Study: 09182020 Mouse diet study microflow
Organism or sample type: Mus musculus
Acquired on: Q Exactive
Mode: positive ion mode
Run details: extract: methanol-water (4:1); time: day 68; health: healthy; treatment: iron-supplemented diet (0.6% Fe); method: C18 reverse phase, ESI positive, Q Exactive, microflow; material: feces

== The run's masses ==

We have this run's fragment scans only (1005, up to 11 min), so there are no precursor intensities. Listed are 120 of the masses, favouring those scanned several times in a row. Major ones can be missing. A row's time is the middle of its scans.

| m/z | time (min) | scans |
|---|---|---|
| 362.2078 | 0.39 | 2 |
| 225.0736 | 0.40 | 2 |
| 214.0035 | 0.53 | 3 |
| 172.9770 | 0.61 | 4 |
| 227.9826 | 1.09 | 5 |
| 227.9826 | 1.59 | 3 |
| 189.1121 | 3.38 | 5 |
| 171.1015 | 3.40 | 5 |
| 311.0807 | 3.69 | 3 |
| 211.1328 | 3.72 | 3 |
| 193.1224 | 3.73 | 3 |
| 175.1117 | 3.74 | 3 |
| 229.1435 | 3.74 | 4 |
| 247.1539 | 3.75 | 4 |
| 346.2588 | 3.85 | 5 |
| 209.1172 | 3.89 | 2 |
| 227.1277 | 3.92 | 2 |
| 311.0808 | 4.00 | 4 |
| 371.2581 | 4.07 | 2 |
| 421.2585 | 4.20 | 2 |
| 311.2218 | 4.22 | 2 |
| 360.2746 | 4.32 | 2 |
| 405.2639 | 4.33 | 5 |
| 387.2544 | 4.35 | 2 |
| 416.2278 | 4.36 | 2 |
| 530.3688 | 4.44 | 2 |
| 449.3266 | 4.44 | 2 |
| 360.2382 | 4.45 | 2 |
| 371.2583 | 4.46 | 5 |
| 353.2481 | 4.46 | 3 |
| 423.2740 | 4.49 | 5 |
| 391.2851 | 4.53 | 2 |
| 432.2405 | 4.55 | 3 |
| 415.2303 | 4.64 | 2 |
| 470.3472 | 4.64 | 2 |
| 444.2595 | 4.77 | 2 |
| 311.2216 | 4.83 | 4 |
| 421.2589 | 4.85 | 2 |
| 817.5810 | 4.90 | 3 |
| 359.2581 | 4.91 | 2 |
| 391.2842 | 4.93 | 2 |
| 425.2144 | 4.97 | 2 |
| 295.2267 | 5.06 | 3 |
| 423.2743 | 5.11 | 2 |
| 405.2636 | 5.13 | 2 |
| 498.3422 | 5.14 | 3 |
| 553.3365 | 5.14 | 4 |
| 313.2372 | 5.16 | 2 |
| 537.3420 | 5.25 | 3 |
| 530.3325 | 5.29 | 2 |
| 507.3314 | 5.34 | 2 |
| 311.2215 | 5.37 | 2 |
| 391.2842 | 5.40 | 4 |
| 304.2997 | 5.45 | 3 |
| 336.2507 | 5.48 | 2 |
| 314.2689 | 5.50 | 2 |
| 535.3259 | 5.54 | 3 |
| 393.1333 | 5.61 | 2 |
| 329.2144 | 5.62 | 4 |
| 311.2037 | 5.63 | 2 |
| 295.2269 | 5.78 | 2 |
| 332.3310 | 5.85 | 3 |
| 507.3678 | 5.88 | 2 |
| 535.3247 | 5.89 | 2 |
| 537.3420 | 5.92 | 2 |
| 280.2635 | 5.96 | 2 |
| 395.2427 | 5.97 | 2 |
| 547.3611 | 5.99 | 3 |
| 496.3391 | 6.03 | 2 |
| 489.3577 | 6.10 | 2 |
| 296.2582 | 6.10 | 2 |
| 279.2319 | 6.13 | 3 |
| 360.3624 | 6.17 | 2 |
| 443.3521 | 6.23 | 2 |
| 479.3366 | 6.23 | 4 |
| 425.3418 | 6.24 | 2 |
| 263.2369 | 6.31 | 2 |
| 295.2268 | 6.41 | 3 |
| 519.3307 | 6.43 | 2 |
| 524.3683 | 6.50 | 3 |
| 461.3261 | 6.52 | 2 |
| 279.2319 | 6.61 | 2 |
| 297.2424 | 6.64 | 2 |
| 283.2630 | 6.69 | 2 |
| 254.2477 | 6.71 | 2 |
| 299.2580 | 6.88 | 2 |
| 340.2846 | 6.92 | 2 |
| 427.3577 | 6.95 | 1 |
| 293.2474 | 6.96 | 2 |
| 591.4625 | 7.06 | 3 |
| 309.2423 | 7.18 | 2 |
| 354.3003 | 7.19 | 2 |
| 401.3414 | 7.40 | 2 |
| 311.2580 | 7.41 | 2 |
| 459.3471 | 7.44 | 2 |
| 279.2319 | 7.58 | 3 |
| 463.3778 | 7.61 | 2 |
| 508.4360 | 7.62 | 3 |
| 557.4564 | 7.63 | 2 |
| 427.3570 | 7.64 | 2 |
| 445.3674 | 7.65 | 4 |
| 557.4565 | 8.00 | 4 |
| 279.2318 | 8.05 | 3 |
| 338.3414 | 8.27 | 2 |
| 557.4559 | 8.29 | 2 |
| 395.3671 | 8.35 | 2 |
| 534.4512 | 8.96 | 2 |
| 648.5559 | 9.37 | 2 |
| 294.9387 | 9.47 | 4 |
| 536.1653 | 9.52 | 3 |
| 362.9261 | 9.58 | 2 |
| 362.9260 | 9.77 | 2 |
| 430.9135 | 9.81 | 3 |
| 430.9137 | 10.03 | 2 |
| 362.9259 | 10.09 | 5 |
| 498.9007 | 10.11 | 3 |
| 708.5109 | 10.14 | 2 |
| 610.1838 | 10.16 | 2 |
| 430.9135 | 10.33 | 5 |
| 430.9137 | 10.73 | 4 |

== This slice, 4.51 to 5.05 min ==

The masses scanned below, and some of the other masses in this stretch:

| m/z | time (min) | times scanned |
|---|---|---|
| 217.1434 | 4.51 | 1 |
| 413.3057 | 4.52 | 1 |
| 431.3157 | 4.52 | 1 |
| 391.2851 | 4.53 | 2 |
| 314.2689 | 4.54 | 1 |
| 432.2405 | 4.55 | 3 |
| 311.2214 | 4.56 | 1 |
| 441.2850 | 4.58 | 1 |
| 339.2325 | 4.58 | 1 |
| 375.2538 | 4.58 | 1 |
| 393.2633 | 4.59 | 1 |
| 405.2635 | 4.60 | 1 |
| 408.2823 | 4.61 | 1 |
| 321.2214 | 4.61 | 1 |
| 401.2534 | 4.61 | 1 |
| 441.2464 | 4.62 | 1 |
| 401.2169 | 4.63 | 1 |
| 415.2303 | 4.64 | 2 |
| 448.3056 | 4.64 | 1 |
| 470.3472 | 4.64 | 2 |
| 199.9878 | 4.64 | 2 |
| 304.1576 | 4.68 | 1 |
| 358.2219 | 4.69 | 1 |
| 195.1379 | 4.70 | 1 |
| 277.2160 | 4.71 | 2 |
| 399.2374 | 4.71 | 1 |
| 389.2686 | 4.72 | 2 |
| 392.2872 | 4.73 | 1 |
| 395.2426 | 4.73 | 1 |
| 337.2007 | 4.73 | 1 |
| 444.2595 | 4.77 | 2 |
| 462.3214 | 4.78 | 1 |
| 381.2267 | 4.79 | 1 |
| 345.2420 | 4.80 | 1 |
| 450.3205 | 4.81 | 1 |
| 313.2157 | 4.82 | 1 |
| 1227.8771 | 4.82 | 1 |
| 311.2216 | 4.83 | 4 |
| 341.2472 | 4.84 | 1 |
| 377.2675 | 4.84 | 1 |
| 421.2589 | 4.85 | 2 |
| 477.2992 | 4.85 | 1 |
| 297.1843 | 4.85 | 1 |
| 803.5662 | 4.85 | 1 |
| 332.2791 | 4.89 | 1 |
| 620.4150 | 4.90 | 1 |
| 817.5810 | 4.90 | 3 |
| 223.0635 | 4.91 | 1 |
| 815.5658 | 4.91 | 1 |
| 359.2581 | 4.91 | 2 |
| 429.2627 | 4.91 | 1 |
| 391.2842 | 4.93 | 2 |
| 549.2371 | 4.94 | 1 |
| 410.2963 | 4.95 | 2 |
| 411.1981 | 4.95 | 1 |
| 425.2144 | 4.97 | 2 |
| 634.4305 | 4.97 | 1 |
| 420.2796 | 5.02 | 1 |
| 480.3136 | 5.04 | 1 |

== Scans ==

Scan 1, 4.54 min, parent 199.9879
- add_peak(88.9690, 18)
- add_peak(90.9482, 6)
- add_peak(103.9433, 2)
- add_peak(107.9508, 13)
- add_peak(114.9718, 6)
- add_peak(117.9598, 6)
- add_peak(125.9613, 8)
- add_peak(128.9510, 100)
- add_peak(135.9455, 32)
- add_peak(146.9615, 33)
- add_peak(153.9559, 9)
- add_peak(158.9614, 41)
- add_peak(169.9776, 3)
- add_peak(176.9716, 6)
Reads as inorganic or metal-containing ion.

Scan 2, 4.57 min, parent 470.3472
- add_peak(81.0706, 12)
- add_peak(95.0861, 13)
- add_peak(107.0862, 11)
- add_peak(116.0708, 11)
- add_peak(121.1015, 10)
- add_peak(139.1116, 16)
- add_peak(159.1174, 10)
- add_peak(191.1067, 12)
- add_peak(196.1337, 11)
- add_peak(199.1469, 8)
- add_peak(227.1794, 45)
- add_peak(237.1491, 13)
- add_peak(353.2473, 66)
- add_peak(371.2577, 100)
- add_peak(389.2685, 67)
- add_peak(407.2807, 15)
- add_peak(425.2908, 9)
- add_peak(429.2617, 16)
Tentative composition C26H48NO6+.
Assigned peaks: 425.2908: C24H41O6+ (loss of C2H7N); 407.2807: C24H39O5+; 389.2685: C24H37O4+; 353.2473: C24H33O2+; 237.1491: C14H21O3+; 227.1794: C17H23+; 196.1337: C11H18NO2+; 191.1067: C12H15O2+; 159.1174: C12H15+; 139.1116: C9H15O+; 107.0862: C8H11+; 95.0861: C7H11+; 81.0706: C6H9+

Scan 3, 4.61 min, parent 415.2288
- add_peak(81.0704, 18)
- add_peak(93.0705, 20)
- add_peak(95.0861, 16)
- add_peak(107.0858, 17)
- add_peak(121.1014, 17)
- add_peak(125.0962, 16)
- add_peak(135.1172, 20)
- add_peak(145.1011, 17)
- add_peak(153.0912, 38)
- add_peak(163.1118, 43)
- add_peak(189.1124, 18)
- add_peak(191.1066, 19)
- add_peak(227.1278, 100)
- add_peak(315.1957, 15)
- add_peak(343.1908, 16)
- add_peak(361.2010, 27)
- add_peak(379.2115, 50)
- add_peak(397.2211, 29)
Low-mass fragments fit 163.1118 C11H15O+, 125.0962 C8H13O+, 107.0858 C8H11+, 95.0861 C7H11+, 93.0705 C7H9+, 81.0704 C6H9+.

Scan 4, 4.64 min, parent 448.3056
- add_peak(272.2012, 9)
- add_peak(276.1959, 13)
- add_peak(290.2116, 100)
Composition C26H42NO5+; not identified further. A better scan would help confirm this.
Assigned peaks: 290.2116: C18H28NO2+ (loss of C8H14O3); 276.1959: C17H26NO2+ (loss of C9H16O3); 272.2012: C18H26NO+ (loss of C8H16O4)

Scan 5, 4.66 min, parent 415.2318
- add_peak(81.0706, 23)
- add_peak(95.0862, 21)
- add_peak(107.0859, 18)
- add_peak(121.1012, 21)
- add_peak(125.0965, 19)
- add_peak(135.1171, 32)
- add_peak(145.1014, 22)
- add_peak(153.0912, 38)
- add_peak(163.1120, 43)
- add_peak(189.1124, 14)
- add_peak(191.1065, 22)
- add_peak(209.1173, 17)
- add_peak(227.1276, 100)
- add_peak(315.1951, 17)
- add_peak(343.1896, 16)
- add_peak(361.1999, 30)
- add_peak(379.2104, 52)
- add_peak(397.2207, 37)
Tentative composition C21H35O8+.
Assigned peaks: 227.1276: C12H19O4+ (loss of C9H16O4); 209.1173: C12H17O3+; 191.1065: C12H15O2+; 189.1124: C9H17O4+; 163.1120: C11H15O+; 153.0912: C9H13O2+; 125.0965: C8H13O+; 107.0859: C8H11+; 95.0862: C7H11+; 81.0706: C6H9+

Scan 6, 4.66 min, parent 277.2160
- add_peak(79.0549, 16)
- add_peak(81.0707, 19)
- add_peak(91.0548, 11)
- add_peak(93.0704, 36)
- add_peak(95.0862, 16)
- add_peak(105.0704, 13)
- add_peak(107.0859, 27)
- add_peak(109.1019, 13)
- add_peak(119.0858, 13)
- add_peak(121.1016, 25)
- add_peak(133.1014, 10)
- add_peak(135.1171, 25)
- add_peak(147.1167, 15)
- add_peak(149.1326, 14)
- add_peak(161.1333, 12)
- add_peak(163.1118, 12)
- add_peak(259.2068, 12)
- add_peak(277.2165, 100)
Composition C18H29O2+; not identified further.
Assigned peaks: 277.2165: precursor; 259.2068: C18H27O+ (loss of H2O); 163.1118: C11H15O+ (loss of C7H14O); 161.1333: C12H17+ (loss of C6H12O2); 149.1326: C11H17+ (loss of C7H12O2); 119.0858: C9H11+ (loss of C9H18O2); 109.1019: C8H13+ (loss of C10H16O2); 107.0859: C8H11+ (loss of C10H18O2); 105.0704: C8H9+ (loss of C10H20O2); 95.0862: C7H11+ (loss of C11H18O2); 93.0704: C7H9+ (loss of C11H20O2); 91.0548: C7H7+ (loss of C11H22O2); 81.0707: C6H9+ (loss of C12H20O2); 79.0549: C6H7+ (loss of C12H22O2)

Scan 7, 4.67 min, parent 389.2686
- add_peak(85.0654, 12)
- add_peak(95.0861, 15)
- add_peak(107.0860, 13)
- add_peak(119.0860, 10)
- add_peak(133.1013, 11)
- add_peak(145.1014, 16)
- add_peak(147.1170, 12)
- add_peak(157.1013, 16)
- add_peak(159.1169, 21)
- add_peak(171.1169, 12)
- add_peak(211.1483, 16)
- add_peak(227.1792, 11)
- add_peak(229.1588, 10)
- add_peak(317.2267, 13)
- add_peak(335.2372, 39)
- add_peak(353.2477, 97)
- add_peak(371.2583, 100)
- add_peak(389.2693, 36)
Composition C24H37O4+; not identified further. Class: Steroids and steroid derivatives.
Assigned peaks: 389.2693: precursor; 371.2583: C24H35O3+ (loss of H2O); 353.2477: C24H33O2+ (loss of 2 H2O); 335.2372: C24H31O+ (loss of 3 H2O); 317.2267: C24H29+; 229.1588: C16H21O+ (loss of C8H16O3); 227.1792: C17H23+ (loss of C7H14O4); 211.1483: C16H19+ (loss of C8H18O4); 171.1169: C13H15+; 159.1169: C12H15+; 157.1013: C12H13+; 119.0860: C9H11+; 107.0860: C8H11+; 95.0861: C7H11+; 85.0654: C5H9O+

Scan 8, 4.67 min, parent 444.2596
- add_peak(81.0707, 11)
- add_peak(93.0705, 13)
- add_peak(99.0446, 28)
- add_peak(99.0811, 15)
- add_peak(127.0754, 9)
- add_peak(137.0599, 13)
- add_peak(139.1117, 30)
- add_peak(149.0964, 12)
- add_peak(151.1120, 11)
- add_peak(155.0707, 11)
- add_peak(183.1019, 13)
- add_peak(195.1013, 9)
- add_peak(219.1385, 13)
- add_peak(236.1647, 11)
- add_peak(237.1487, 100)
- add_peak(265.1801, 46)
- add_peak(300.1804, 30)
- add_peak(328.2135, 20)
Composition C22H38NO8+; not identified further. A better scan would help confirm this.
Assigned peaks: 328.2135: C17H30NO5+ (loss of C5H8O3); 300.1804: C15H26NO5+ (loss of C7H12O3); 265.1801: C16H25O3+ (loss of C6H13NO5); 237.1487: C14H21O3+; 236.1647: C14H22NO2+; 219.1385: C14H19O2+; 195.1013: C11H15O3+; 183.1019: C10H15O3+; 155.0707: C8H11O3+; 151.1120: C10H15O+; 149.0964: C10H13O+; 139.1117: C9H15O+; 137.0599: C8H9O2+; 127.0754: C7H11O2+; 99.0811: C6H11O+; 99.0446: C5H7O2+; 93.0705: C7H9+; 81.0707: C6H9+

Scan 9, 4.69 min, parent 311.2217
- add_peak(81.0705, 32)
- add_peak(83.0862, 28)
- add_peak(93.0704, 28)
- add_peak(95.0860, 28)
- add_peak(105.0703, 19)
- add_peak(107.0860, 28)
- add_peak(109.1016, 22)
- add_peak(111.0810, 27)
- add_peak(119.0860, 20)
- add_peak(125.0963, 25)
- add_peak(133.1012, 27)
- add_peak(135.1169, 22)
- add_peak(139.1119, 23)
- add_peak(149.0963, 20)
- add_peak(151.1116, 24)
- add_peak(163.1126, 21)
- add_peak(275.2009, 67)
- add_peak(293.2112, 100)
Composition C18H31O4+; not identified further. Class: Fatty Acyls.
Assigned peaks: 293.2112: C18H29O3+ (loss of H2O); 275.2009: C18H27O2+ (loss of 2 H2O); 163.1126: C11H15O+ (loss of C7H16O3); 151.1116: C10H15O+ (loss of C8H16O3); 149.0963: C10H13O+ (loss of C8H18O3); 139.1119: C9H15O+ (loss of C9H16O3); 125.0963: C8H13O+ (loss of C10H18O3); 119.0860: C9H11+ (loss of C9H20O4); 111.0810: C7H11O+; 109.1016: C8H13+; 107.0860: C8H11+; 105.0703: C8H9+; 95.0860: C7H11+; 93.0704: C7H9+; 83.0862: C6H11+; 81.0705: C6H9+

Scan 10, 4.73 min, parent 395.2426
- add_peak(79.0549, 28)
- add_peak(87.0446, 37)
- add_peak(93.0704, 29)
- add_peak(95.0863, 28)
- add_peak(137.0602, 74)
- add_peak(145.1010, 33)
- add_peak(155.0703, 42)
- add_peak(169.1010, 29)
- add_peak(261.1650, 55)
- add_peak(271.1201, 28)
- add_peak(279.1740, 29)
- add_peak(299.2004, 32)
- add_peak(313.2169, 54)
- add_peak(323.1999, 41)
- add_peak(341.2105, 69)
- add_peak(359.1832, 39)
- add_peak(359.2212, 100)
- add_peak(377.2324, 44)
C22H35O6+; most likely C22H34O6 as [M+H]+. No structure assigned.
Candidates for C22H34O6 [M+H]+, with the chance of each: CCC=CCC=CCC=CCC(O)C=CC(O)C1CC(O)C(CCC(=O)O)O1: 4%; delta5-8-neurof, CCC=CCC=CCC=CCC1OC(C(O)C=CC(O)CCC(=O)O)CC1O: 4%; CCC=CCC=CCC(O)C=CC1OC(C(O)CC=CCCC(=O)O)CC1O: 4%; other: 88%
Assigned peaks: 377.2324: C22H33O5+ (loss of H2O); 313.2169: C21H29O2+; 299.2004: C20H27O2+; 261.1650: C20H21+; 169.1010: C13H13+; 155.0703: C8H11O3+; 137.0602: C8H9O2+; 95.0863: C7H11+; 93.0704: C7H9+; 87.0446: C4H7O2+; 79.0549: C6H7+

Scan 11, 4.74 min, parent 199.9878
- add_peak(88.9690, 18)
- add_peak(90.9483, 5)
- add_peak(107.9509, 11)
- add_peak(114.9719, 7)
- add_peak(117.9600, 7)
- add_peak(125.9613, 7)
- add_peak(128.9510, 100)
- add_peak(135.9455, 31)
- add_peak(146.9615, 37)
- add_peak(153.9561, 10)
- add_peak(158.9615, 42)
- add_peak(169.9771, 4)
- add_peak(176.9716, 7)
Reads as inorganic or metal-containing ion.

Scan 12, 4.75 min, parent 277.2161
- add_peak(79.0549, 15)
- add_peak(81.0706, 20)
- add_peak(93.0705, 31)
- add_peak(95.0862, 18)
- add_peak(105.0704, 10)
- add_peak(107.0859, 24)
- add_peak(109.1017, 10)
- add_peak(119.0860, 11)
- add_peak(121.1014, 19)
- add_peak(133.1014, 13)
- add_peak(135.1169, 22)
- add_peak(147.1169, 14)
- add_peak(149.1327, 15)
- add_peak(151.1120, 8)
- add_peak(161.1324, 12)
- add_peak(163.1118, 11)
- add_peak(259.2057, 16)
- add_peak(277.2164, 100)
Composition C18H29O2+; not identified further.
Assigned peaks: 277.2164: precursor; 259.2057: C18H27O+ (loss of H2O); 163.1118: C11H15O+ (loss of C7H14O); 161.1324: C12H17+ (loss of C6H12O2); 151.1120: C10H15O+ (loss of C8H14O); 149.1327: C11H17+ (loss of C7H12O2); 119.0860: C9H11+ (loss of C9H18O2); 109.1017: C8H13+ (loss of C10H16O2); 107.0859: C8H11+ (loss of C10H18O2); 105.0704: C8H9+ (loss of C10H20O2); 95.0862: C7H11+ (loss of C11H18O2); 93.0705: C7H9+ (loss of C11H20O2); 81.0706: C6H9+ (loss of C12H20O2); 79.0549: C6H7+ (loss of C12H22O2)

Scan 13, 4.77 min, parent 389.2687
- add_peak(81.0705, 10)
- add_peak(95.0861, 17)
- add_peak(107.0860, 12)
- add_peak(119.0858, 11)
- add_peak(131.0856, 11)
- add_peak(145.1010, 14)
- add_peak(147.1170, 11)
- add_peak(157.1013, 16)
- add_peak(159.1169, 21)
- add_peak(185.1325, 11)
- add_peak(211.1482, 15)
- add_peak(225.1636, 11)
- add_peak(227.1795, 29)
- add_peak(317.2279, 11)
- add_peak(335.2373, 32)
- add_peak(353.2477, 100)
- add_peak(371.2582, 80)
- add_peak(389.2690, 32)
Composition C24H37O4+; not identified further. Class: Steroids and steroid derivatives.
Assigned peaks: 389.2690: precursor; 371.2582: C24H35O3+ (loss of H2O); 353.2477: C24H33O2+ (loss of 2 H2O); 335.2373: C24H31O+ (loss of 3 H2O); 317.2279: C24H29+; 227.1795: C17H23+ (loss of C7H14O4); 225.1636: C17H21+ (loss of C7H16O4); 211.1482: C16H19+ (loss of C8H18O4); 185.1325: C14H17+; 159.1169: C12H15+; 157.1013: C12H13+; 131.0856: C10H11+; 119.0858: C9H11+; 107.0860: C8H11+; 95.0861: C7H11+; 81.0705: C6H9+

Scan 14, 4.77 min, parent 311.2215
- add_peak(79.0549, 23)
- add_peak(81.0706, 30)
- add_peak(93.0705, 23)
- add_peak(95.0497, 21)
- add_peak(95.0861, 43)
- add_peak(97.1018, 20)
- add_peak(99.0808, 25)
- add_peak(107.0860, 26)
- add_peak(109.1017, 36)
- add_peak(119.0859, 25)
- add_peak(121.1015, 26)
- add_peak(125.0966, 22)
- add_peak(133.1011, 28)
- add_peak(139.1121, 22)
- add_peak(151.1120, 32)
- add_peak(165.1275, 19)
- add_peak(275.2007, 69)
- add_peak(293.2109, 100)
Composition C18H31O4+; not identified further. Class: Fatty Acyls.
Assigned peaks: 293.2109: C18H29O3+ (loss of H2O); 275.2007: C18H27O2+ (loss of 2 H2O); 165.1275: C11H17O+ (loss of C7H14O3); 151.1120: C10H15O+ (loss of C8H16O3); 139.1121: C9H15O+ (loss of C9H16O3); 125.0966: C8H13O+ (loss of C10H18O3); 119.0859: C9H11+ (loss of C9H20O4); 109.1017: C8H13+; 107.0860: C8H11+; 99.0808: C6H11O+; 97.1018: C7H13+; 95.0861: C7H11+; 95.0497: C6H7O+; 93.0705: C7H9+; 81.0706: C6H9+; 79.0549: C6H7+

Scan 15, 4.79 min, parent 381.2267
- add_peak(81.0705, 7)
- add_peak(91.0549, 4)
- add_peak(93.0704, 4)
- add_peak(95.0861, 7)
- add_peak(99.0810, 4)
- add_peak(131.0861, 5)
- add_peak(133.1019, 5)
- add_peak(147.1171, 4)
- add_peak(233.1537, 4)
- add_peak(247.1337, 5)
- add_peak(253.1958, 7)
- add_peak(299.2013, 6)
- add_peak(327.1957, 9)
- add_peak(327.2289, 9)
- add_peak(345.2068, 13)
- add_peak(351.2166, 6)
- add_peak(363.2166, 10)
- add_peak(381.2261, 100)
Tentative composition C21H33O6+.
Assigned peaks: 381.2261: precursor; 363.2166: C21H31O5+ (loss of H2O); 351.2166: C20H31O5+ (loss of CH2O); 345.2068: C21H29O4+ (loss of 2 H2O); 327.1957: C21H27O3+ (loss of 3 H2O); 299.2013: C20H27O2+; 253.1958: C19H25+; 247.1337: C15H19O3+ (loss of C6H14O3); 233.1537: C15H21O2+ (loss of C6H12O4); 131.0861: C10H11+; 99.0810: C6H11O+; 95.0861: C7H11+; 93.0704: C7H9+; 91.0549: C7H7+; 81.0705: C6H9+

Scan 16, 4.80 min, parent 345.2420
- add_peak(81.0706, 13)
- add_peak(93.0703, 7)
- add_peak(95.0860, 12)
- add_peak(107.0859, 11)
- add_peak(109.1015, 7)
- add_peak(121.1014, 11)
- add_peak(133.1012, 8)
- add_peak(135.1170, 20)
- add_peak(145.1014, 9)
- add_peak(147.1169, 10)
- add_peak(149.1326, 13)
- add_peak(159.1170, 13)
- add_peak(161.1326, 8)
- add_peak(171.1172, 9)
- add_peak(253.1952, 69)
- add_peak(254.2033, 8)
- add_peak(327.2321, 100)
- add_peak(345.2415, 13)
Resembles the [M+H-H2O]+ spectrum of ChenoDeoxyCholic acid (CC(CCC(=O)O)C1CCC2C3C(O)CC4CC(O)CCC4(C)C3CCC12C, m/z 375.2894); the precursor differs by -C2H6. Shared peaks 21, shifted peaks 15. Ion formula C22H33O3+. The link is tentative.
Assigned peaks: 345.2415: precursor; 327.2321: C22H31O2+ (loss of H2O); 171.1172: C13H15+ (loss of C9H18O3); 161.1326: C12H17+ (loss of C10H16O3); 159.1170: C12H15+ (loss of C10H18O3); 149.1326: C11H17+ (loss of C11H16O3); 109.1015: C8H13+; 107.0859: C8H11+; 95.0860: C7H11+; 93.0703: C7H9+; 81.0706: C6H9+

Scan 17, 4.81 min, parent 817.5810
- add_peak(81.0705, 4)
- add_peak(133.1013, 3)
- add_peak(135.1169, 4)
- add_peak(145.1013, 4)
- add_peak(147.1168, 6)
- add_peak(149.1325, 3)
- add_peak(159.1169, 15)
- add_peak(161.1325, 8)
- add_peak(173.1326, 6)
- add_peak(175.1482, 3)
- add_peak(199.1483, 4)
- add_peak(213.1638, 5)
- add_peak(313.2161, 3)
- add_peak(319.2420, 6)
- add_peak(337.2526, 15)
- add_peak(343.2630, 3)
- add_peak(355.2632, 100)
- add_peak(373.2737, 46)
Composition C48H81O10+; not identified further. Class: Steroids and steroid derivatives.
Assigned peaks: 373.2737: C24H37O3+; 355.2632: C24H35O2+; 337.2526: C24H33O+; 319.2420: C24H31+; 213.1638: C16H21+; 199.1483: C15H19+; 173.1326: C13H17+; 161.1325: C12H17+; 159.1169: C12H15+; 81.0705: C6H9+

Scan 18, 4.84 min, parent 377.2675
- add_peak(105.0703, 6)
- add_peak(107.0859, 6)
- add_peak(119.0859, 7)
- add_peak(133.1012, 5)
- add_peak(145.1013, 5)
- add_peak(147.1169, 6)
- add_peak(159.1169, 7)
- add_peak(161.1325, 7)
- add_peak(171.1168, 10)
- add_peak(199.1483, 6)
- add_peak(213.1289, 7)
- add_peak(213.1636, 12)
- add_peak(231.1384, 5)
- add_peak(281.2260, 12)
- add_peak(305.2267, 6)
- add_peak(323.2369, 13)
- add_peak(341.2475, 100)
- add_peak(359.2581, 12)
[M+H-H2O]+ of C23H38O5; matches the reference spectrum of CC(CC(=O)O)C1CCC2C3C(O)CC4CC(O)CCC4(C)C3CC(O)C12C.
Assigned peaks: 359.2581: C23H35O3+ (loss of H2O); 341.2475: C23H33O2+ (loss of 2 H2O); 323.2369: C23H31O+ (loss of 3 H2O); 305.2267: C23H29+; 231.1384: C15H19O2+ (loss of C8H18O2); 213.1636: C16H21+ (loss of C7H16O4); 199.1483: C15H19+ (loss of C8H18O4); 171.1168: C13H15+; 161.1325: C12H17+; 159.1169: C12H15+; 119.0859: C9H11+; 107.0859: C8H11+; 105.0703: C8H9+

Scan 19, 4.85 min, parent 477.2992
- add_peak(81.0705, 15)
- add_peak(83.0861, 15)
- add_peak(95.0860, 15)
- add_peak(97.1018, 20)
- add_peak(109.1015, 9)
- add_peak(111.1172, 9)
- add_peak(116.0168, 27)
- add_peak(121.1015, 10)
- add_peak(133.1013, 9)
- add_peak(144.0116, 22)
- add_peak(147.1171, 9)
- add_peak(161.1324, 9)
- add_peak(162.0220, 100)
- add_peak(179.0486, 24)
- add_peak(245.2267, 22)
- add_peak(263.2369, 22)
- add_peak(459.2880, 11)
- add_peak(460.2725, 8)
C23H45N2O6S+; most likely C23H44N2O6S as [M+H]+. No structure assigned. Class: Carboxylic acids and derivatives.
Candidates for C23H44N2O6S [M+H]+, with the chance of each: CCCCCCCCC(O)C(CCCCCCCC(=O)O)SCC(N)C(=O)NCC(=O)O (in silico): 14%; other: 86%
Assigned peaks: 460.2725: C23H42NO6S+ (loss of NH3); 263.2369: C18H31O+; 245.2267: C18H29+; 179.0486: C5H11N2O3S+; 162.0220: C5H8NO3S+; 161.1324: C12H17+; 144.0116: C5H6NO2S+; 116.0168: C4H6NOS+; 111.1172: C8H15+; 109.1015: C8H13+; 97.1018: C7H13+; 95.0860: C7H11+; 83.0861: C6H11+; 81.0705: C6H9+

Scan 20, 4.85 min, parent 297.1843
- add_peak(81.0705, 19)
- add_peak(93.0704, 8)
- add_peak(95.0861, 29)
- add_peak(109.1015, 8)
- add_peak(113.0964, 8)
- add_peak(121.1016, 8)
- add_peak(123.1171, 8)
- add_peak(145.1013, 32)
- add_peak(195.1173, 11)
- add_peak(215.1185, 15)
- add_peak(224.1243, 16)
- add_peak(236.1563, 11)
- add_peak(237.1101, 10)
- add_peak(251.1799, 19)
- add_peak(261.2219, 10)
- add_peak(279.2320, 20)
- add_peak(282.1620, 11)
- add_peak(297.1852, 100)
Composition C20H25O2+; not identified further.
Assigned peaks: 297.1852: precursor; 282.1620: C19H22O2+•; 251.1799: C19H23+ (loss of CH2O2); 236.1563: C18H20+•; 195.1173: C15H15+ (loss of C5H10O2); 123.1171: C9H15+ (loss of C11H10O2); 113.0964: C7H13O+ (loss of C13H12O); 109.1015: C8H13+ (loss of C12H12O2); 95.0861: C7H11+; 93.0704: C7H9+; 81.0705: C6H9+

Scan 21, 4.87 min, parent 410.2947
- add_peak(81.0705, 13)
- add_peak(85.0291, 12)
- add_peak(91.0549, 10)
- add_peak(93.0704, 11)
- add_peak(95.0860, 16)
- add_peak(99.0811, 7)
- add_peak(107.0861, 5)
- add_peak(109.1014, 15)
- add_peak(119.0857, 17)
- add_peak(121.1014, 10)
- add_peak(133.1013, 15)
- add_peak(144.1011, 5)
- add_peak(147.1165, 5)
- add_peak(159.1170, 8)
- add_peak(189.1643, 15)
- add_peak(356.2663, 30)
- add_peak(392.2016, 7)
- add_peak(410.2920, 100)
Low-mass fragments fit 159.1170 C12H15+, 119.0857 C9H11+, 109.1014 C8H13+, 107.0861 C8H11+, 99.0811 C6H11O+, 95.0860 C7H11+, 93.0704 C7H9+, 91.0549 C7H7+, 85.0291 C4H5O2+, 81.0705 C6H9+.

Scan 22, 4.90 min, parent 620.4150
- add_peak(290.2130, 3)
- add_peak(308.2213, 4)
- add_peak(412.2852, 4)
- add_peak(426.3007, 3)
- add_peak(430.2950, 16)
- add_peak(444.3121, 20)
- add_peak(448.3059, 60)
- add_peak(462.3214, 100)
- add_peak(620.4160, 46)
Candidate ion formulas, none certain: C35H58NO8+ 0.75. Under C35H58NO8+: fragment formulas: 462.3214 C27H44NO5+, 448.3059 C26H42NO5+, 444.3121 C27H42NO4+, 430.2950 C26H40NO4+.

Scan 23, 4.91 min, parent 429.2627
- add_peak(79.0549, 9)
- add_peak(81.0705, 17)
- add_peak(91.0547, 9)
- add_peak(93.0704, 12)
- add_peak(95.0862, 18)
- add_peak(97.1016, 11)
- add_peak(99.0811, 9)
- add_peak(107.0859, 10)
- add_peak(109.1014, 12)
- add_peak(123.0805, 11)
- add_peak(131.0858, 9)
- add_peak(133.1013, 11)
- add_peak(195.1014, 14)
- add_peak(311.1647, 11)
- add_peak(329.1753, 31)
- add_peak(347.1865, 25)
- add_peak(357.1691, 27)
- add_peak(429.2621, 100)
Tentative composition C26H37O5+.
Assigned peaks: 429.2621: precursor; 347.1865: C20H27O5+ (loss of C6H10); 329.1753: C20H25O4+ (loss of C6H12O); 311.1647: C20H23O3+ (loss of C6H14O2); 195.1014: C11H15O3+; 131.0858: C10H11+; 123.0805: C8H11O+; 109.1014: C8H13+; 107.0859: C8H11+; 99.0811: C6H11O+; 97.1016: C7H13+; 95.0862: C7H11+; 93.0704: C7H9+; 91.0547: C7H7+; 81.0705: C6H9+; 79.0549: C6H7+

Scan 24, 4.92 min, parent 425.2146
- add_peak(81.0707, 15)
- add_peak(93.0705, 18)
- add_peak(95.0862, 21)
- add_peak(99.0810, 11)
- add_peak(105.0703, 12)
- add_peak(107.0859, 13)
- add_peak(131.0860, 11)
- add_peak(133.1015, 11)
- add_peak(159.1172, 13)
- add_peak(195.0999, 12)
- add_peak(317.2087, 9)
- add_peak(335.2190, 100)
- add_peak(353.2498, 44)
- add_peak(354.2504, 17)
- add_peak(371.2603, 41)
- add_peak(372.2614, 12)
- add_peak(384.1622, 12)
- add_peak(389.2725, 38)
Low-mass fragments fit 159.1172 C12H15+, 131.0860 C10H11+, 107.0859 C8H11+, 105.0703 C8H9+, 99.0810 C6H11O+, 95.0862 C7H11+, 93.0705 C7H9+.

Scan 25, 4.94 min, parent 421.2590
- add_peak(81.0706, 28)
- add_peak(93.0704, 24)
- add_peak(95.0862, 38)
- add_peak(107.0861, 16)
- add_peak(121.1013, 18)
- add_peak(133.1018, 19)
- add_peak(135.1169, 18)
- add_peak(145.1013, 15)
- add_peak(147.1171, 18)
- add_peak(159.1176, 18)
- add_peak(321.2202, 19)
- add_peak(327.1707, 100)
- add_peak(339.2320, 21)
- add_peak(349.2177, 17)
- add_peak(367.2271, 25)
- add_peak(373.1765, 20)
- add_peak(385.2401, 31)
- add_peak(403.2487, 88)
Tentative composition C24H37O6+. Another ion of the same compound would help confirm this.
Assigned peaks: 403.2487: C24H35O5+ (loss of H2O); 367.2271: C24H31O3+ (loss of 3 H2O); 349.2177: C24H29O2+; 339.2320: C23H31O2+; 159.1176: C12H15+; 107.0861: C8H11+; 95.0862: C7H11+; 93.0704: C7H9+; 81.0706: C6H9+

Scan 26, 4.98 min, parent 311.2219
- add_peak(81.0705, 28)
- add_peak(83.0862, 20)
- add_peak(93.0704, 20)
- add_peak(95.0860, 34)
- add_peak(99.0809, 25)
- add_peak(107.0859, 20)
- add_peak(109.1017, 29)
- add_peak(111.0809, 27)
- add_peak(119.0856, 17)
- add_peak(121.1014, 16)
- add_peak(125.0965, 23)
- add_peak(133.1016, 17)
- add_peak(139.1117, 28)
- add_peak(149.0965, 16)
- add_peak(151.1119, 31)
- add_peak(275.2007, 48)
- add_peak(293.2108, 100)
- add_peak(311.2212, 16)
Composition C18H31O4+; not identified further. Class: Fatty Acyls.
Assigned peaks: 311.2212: precursor; 275.2007: C18H27O2+ (loss of 2 H2O); 151.1119: C10H15O+ (loss of C8H16O3); 149.0965: C10H13O+ (loss of C8H18O3); 139.1117: C9H15O+ (loss of C9H16O3); 125.0965: C8H13O+ (loss of C10H18O3); 119.0856: C9H11+ (loss of C9H20O4); 111.0809: C7H11O+; 109.1017: C8H13+; 107.0859: C8H11+; 99.0809: C6H11O+; 95.0860: C7H11+; 93.0704: C7H9+; 83.0862: C6H11+; 81.0705: C6H9+

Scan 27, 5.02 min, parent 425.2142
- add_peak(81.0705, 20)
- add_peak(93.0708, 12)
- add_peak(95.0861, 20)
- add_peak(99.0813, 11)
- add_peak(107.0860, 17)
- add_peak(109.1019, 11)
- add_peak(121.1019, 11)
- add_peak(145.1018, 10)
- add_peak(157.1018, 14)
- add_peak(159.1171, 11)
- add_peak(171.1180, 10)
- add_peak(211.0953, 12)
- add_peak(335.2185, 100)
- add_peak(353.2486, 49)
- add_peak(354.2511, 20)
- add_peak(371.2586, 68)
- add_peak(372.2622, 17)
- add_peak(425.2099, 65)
Low-mass fragments fit 159.1171 C12H15+, 157.1018 C12H13+, 109.1019 C8H13+, 107.0860 C8H11+, 95.0861 C7H11+, 81.0705 C6H9+.

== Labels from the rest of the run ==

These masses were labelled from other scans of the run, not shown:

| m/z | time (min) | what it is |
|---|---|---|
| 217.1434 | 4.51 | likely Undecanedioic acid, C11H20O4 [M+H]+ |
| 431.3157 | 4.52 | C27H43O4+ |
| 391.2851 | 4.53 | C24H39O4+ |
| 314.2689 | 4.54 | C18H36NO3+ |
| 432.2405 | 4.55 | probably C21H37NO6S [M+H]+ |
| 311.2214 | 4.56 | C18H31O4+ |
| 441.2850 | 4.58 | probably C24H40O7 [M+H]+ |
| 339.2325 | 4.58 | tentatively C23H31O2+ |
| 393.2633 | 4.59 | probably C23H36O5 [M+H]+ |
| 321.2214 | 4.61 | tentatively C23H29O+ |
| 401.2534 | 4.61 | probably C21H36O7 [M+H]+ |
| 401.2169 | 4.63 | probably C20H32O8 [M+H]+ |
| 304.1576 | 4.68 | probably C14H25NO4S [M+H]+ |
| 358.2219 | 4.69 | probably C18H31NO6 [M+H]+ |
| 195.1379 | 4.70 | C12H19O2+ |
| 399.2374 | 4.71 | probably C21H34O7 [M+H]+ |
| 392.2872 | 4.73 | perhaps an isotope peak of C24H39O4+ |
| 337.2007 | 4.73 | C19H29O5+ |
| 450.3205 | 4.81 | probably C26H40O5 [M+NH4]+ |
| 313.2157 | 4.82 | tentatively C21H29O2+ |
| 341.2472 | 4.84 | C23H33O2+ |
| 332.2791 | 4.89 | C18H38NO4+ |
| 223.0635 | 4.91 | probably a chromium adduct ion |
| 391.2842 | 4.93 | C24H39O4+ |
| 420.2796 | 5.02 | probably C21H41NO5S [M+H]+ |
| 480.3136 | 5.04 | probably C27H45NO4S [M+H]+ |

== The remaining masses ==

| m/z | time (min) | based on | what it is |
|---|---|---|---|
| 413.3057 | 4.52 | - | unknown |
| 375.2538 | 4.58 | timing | probably [M+H-H2O]+ of the molecule that gives 393.2633 (C23H36O5) |
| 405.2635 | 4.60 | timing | probably [M+H-2H2O]+ of the molecule that gives 441.2850 (C24H40O7) |
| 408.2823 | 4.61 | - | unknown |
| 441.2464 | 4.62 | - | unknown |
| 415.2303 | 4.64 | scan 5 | tentatively C21H35O8+ |
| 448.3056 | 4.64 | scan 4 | probably C26H42NO5+ |
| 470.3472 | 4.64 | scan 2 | tentatively C26H48NO6+ |
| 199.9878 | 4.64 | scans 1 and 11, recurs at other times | probably an inorganic or metal-containing ion (perhaps background, or a peak's tail) |
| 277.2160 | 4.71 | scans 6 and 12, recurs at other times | C18H29O2+ (perhaps background, or a peak's tail) |
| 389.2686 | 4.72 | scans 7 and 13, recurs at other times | C24H37O4+ (perhaps background, or a peak's tail) |
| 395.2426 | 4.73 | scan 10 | probably C22H34O6 [M+H]+ |
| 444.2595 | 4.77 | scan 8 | probably C22H38NO8+ |
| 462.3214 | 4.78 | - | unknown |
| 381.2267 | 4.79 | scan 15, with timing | probably [M+H-H2O]+ of the molecule that gives 399.2374 (C21H34O7) |
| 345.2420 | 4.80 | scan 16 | C22H33O3+ |
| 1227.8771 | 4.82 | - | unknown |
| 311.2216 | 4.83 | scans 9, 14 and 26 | C18H31O4+ |
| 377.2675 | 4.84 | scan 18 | putatively CC(CC(=O)O)C1CCC2C3C(O)CC4CC(O)CCC4(C)C3CC(O)C12C, C23H38O5 [M+H-H2O]+ |
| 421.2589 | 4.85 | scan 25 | tentatively C24H37O6+ |
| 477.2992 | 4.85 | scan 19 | probably C23H44N2O6S [M+H]+ |
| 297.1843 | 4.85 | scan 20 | C20H25O2+ |
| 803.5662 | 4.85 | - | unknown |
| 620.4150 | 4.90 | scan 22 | unknown |
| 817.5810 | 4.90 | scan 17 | C48H81O10+ |
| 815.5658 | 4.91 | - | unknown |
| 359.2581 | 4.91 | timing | probably [M+H-2H2O]+ of the molecule that gives 377.2675 (C23H38O5) |
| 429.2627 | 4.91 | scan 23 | tentatively C26H37O5+ |
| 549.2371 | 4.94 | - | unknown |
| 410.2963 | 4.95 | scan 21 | unknown |
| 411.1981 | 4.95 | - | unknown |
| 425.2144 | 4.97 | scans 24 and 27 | unknown |
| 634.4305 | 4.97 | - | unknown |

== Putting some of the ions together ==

- At 4.58 min, 2 masses probably come from one molecule, C24H40O7: 441.2850 [M+H]+ and 405.2635 [M+H-2H2O]+.
- At 4.59 min, 2 masses probably come from one molecule, C23H36O5: 393.2633 [M+H]+ and 375.2538 [M+H-H2O]+.
- At 4.71 min, 2 masses probably come from one molecule, C21H34O7: 399.2374 [M+H]+ and 381.2267 [M+H-H2O]+.
- At 4.84 min, 2 masses probably come from one molecule, putatively CC(CC(=O)O)C1CCC2C3C(O)CC4CC(O)CCC4(C)C3CC(O)C12C (C23H38O5): 377.2675 [M+H-H2O]+ and 359.2581 [M+H-2H2O]+.